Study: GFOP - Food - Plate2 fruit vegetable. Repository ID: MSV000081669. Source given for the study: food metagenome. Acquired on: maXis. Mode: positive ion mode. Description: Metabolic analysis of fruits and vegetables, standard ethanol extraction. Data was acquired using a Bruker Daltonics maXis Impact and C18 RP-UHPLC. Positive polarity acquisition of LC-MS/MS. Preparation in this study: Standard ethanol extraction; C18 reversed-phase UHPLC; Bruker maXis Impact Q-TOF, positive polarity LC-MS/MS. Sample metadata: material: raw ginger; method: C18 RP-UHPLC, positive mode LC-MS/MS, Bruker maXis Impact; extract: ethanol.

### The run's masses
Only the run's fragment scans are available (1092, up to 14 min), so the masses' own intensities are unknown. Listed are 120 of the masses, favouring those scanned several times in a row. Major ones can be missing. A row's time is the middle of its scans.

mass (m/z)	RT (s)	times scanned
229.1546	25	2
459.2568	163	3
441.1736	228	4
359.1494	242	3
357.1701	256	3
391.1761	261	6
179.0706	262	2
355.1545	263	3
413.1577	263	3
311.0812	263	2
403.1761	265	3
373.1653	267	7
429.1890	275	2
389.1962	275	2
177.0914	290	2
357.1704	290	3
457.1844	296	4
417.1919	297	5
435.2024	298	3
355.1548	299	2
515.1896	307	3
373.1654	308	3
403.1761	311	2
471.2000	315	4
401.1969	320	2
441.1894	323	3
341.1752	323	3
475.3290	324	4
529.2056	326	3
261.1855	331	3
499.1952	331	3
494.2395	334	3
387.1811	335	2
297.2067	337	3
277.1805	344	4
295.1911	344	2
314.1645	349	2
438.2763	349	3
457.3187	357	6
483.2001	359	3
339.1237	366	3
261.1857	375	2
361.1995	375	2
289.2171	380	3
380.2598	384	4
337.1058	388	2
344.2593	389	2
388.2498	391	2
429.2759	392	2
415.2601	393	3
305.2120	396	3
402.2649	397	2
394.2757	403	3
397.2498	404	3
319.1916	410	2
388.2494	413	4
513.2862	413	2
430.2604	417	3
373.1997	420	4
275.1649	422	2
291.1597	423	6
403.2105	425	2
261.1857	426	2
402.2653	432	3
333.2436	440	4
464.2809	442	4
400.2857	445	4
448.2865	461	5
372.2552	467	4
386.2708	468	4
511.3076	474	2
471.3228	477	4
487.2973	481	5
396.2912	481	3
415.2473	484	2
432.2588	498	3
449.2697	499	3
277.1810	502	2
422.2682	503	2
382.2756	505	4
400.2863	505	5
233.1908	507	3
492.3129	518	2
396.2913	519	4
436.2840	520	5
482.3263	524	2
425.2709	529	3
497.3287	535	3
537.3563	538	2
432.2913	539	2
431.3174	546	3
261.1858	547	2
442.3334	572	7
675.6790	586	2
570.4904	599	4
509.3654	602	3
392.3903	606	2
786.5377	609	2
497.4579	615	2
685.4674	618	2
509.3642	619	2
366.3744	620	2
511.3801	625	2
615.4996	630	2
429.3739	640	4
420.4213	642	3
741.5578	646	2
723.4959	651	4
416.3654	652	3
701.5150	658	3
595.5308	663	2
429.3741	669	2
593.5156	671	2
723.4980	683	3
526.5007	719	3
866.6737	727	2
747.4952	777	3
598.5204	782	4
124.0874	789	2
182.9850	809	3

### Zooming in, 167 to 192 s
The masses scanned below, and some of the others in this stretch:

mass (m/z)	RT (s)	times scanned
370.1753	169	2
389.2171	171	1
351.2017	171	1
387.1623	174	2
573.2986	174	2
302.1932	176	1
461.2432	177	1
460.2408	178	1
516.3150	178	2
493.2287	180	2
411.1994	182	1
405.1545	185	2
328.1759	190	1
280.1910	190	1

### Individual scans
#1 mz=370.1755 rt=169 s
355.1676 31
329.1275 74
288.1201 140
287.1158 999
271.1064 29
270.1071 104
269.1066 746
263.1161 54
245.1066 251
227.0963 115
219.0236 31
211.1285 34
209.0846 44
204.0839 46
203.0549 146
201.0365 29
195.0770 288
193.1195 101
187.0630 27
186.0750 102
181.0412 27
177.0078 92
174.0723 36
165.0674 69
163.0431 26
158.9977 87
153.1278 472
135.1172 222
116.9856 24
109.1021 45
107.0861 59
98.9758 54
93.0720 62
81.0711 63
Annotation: Low-mass fragments fit 153.1278 C10H17O+, 135.1172 C10H15+, 107.0861 C8H11+. Formula: undetermined. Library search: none.

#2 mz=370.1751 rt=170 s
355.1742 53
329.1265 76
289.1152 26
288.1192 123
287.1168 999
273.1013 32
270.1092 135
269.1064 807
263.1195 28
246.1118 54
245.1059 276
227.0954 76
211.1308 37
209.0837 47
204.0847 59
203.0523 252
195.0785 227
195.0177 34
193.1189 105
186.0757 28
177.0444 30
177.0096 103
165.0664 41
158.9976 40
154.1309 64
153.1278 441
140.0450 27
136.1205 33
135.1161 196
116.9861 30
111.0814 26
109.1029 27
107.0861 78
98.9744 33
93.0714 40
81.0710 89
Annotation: Low-mass fragments fit 153.1278 C10H17O+, 107.0861 C8H11+. Formula: undetermined. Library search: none.

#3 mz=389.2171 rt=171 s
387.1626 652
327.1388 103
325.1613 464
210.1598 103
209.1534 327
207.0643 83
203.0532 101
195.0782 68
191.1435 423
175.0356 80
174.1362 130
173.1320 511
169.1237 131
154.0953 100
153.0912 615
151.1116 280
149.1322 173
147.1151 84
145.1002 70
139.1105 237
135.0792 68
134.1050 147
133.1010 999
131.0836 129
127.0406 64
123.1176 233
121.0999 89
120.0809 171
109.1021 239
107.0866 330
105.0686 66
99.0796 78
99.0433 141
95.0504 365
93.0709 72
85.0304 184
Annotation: Neutral losses: C6H12O6 to 209.1534. Low-mass fragments fit 149.1322 C11H17+, 133.1010 C10H13+, 123.1176 C9H15+, 120.0809 C8H10N+, 109.1021 C8H13+, 107.0866 C8H11+. Commonly read as 120.0809 (phenylalanine immonium), though other structures fit. Formula: undetermined. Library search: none.

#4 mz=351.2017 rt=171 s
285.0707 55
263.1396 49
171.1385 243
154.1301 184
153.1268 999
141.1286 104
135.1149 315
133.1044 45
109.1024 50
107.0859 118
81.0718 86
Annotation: Neutral losses: C6H12O6 to 171.1385. Low-mass fragments fit 171.1385 C10H19O2+, 107.0859 C8H11+. Formula: undetermined. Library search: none.

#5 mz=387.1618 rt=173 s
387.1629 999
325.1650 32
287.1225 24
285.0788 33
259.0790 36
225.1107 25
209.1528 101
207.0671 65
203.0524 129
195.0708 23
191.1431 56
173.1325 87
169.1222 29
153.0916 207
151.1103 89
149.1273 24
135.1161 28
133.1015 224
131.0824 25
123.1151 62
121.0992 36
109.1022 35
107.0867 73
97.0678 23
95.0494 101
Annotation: Low-mass fragments fit 173.1325 C13H17+, 133.1015 C10H13+, 109.1022 C8H13+, 95.0494 C6H7O+. Formula: undetermined. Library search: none.

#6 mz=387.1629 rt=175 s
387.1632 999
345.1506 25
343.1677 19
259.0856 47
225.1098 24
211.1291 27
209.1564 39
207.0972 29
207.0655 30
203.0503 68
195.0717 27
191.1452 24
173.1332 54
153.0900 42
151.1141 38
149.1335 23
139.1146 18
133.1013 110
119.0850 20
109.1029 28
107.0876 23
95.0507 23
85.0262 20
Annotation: Neutral losses: C6H10O5 to 225.1098. Low-mass fragments fit 173.1332 C13H17+, 149.1335 C11H17+, 133.1013 C10H13+. Formula: undetermined. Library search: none.

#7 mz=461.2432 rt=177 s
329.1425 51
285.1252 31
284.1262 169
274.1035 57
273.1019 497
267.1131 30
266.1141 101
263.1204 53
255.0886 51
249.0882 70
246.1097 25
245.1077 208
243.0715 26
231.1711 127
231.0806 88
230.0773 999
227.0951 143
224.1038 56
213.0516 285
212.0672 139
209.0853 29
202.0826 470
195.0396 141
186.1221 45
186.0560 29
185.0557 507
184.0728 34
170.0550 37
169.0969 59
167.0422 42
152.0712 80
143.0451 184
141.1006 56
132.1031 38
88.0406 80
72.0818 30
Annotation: Tentative composition C19H34N5O8+. What was isolated is the M+1 isotope of that ion. (p = 0.70)

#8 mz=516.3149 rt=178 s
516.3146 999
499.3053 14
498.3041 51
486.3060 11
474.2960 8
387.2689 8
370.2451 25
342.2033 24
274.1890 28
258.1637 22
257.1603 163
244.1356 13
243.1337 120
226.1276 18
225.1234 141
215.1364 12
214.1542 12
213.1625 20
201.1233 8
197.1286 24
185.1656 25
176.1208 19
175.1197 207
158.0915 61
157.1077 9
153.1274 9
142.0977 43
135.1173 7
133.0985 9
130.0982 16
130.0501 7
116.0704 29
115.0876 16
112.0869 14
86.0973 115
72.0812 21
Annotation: C22H42N7O7+; most likely C22H41N7O7 as [M+H]+. No structure assigned. (p = 0.95).
Peak assignments: 516.3146 = C22H42N7O7+ precursor; 498.3041 = C22H40N7O6+ (H2O lost); 486.3060 = C21H40N7O6+ (CH2O lost); 370.2451 = C17H32N5O4+; 342.2033 = C16H28N3O5+; 274.1890 = C11H24N5O3+; 257.1603 = C9H19N7O2+•; 243.1337 = C11H19N2O4+; 225.1234 = C11H17N2O3+; 197.1286 = C10H17N2O2+; 185.1656 = C10H21N2O+; 175.1197 = C6H15N4O2+; 153.1274 = C10H17O+; 142.0977 = C6H12N3O+; 133.0985 = C5H13N2O2+; 130.0982 = C5H12N3O+; 116.0704 = C5H10NO2+; 115.0876 = C5H11N2O+; 112.0869 = C5H10N3+; 86.0973 = C5H12N+; 72.0812 = C4H10N+

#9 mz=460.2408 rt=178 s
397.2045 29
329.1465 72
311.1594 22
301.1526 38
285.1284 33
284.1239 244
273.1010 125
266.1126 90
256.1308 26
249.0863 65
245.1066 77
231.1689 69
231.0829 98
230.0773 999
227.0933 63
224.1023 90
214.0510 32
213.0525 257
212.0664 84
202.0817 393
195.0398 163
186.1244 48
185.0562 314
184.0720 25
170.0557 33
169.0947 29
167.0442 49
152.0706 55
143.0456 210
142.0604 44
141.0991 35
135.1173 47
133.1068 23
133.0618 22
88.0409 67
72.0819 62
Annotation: C19H34N5O8+; most likely C19H33N5O8 as [M+H]+. No structure assigned. (p = 0.98).
Peak assignments: 329.1465 = C13H21N4O6+; 284.1239 = C12H18N3O5+; 230.0773 = C8H12N3O5+; 227.0933 = C12H11N4O+; 212.0664 = C8H10N3O4+; 195.0398 = C8H7N2O4+; 186.1244 = C8H16N3O2+; 185.0562 = C7H9N2O4+; 152.0706 = C8H10NO2+; 143.0456 = C5H7N2O3+; 135.1173 = C10H15+; 72.0819 = C4H10N+

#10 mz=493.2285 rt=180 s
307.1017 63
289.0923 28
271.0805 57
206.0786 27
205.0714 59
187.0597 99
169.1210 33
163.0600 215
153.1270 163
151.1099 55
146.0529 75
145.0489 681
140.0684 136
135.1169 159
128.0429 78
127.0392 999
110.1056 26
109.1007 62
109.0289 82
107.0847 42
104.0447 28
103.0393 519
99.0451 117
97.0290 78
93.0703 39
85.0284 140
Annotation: C22H37O12+; most likely C22H36O12 as [M+H]+. No structure assigned. (p = 0.85). Class: Saccharolipids.
Peak assignments: 205.0714 = C8H13O6+; 187.0597 = C8H11O5+; 163.0600 = C6H11O5+; 153.1270 = C10H17O+; 135.1169 = C10H15+; 127.0392 = C6H7O3+; 109.1007 = C8H13+; 109.0289 = C6H5O2+; 103.0393 = C4H7O3+; 99.0451 = C5H7O2+; 97.0290 = C5H5O2+; 85.0284 = C4H5O2+

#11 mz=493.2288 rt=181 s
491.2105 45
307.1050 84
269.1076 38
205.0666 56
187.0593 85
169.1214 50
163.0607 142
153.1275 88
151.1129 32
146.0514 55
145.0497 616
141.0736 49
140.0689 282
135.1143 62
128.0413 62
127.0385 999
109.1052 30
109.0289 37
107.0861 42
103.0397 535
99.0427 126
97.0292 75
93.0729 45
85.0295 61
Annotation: Low-mass fragments fit 163.0607 C6H11O5+, 103.0397 C4H7O3+, 97.0292 C5H5O2+. Formula: undetermined. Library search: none.

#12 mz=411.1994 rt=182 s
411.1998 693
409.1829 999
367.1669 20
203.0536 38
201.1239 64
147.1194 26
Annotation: Tentative composition C19H32NaO8+.

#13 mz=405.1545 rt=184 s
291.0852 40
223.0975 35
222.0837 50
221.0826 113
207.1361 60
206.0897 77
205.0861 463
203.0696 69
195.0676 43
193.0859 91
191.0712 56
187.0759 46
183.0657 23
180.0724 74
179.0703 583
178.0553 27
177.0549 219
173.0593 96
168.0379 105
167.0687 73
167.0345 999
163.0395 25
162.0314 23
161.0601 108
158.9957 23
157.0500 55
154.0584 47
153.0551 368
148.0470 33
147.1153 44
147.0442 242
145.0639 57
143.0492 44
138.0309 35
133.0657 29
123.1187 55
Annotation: C21H25O8+; most likely C21H24O8 as [M+H]+. No structure assigned. (p = 0.81).
Peak assignments: 205.0861 = C12H13O3+; 193.0859 = C11H13O3+; 191.0712 = C11H11O3+; 187.0759 = C12H11O2+; 179.0703 = C10H11O3+; 177.0549 = C10H9O3+; 173.0593 = C11H9O2+; 167.0345 = C8H7O4+; 161.0601 = C10H9O2+; 157.0500 = C7H9O4+; 153.0551 = C8H9O3+; 147.0442 = C9H7O2+; 143.0492 = C10H7O+

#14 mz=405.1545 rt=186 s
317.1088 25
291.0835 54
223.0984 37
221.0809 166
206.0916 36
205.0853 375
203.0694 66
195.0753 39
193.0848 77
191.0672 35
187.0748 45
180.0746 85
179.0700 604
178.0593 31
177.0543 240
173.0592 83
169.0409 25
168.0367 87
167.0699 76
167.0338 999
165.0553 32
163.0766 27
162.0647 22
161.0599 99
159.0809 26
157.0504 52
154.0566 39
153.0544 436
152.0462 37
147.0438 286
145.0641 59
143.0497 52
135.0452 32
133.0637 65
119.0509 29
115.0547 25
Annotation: C21H25O8+; most likely C21H24O8 as [M+H]+. No structure assigned. (p = 0.81).
Peak assignments: 221.0809 = C12H13O4+; 179.0700 = C10H11O3+; 177.0543 = C10H9O3+; 167.0699 = C9H11O3+; 167.0338 = C8H7O4+; 161.0599 = C10H9O2+; 157.0504 = C7H9O4+; 153.0544 = C8H9O3+; 147.0438 = C9H7O2+; 143.0497 = C10H7O+

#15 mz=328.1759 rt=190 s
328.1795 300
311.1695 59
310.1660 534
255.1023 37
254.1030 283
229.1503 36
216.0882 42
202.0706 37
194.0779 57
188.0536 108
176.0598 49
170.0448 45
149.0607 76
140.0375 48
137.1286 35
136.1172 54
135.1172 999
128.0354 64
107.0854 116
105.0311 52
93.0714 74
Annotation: C16H26NO6+; most likely C16H25NO6 as [M+H]+. No structure assigned. (p = 0.87).
Peak assignments: 328.1795 = C16H26NO6+ precursor; 310.1660 = C16H24NO5+ (H2O lost); 254.1030 = C12H16NO5+ (C4H10O lost); 216.0882 = C9H14NO5+; 170.0448 = C7H8NO4+; 149.0607 = C9H9O2+; 135.1172 = C10H15+; 128.0354 = C5H6NO3+; 107.0854 = C8H11+

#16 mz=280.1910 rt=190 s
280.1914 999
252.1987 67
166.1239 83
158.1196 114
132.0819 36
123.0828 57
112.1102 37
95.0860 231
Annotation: Tentative composition C16H26NO3+. (p = 0.79).
Chance of each structure for C16H25NO3 [M+H]+: CC1CCC(NC(=O)C2CC3CCC2C3)(C(=O)O)CC1: 11%; not listed: 89%
Peak assignments: 280.1914 = C16H26NO3+ precursor; 166.1239 = C10H16NO+; 132.0819 = C9H10N+; 95.0860 = C7H11+

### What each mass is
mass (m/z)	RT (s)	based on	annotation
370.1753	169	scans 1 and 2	unlabelled
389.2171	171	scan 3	unlabelled
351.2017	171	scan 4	unlabelled
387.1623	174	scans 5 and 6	unlabelled
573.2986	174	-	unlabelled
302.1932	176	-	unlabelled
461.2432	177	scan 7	perhaps an isotope peak of C19H34N5O8+
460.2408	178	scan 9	probably C19H33N5O8 [M+H]+
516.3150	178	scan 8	probably C22H41N7O7 [M+H]+
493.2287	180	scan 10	probably C22H36O12 [M+H]+
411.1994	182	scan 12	tentatively C19H32NaO8+
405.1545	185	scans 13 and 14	probably C21H24O8 [M+H]+
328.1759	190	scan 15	probably C16H25NO6 [M+H]+
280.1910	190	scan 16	tentatively C16H26NO3+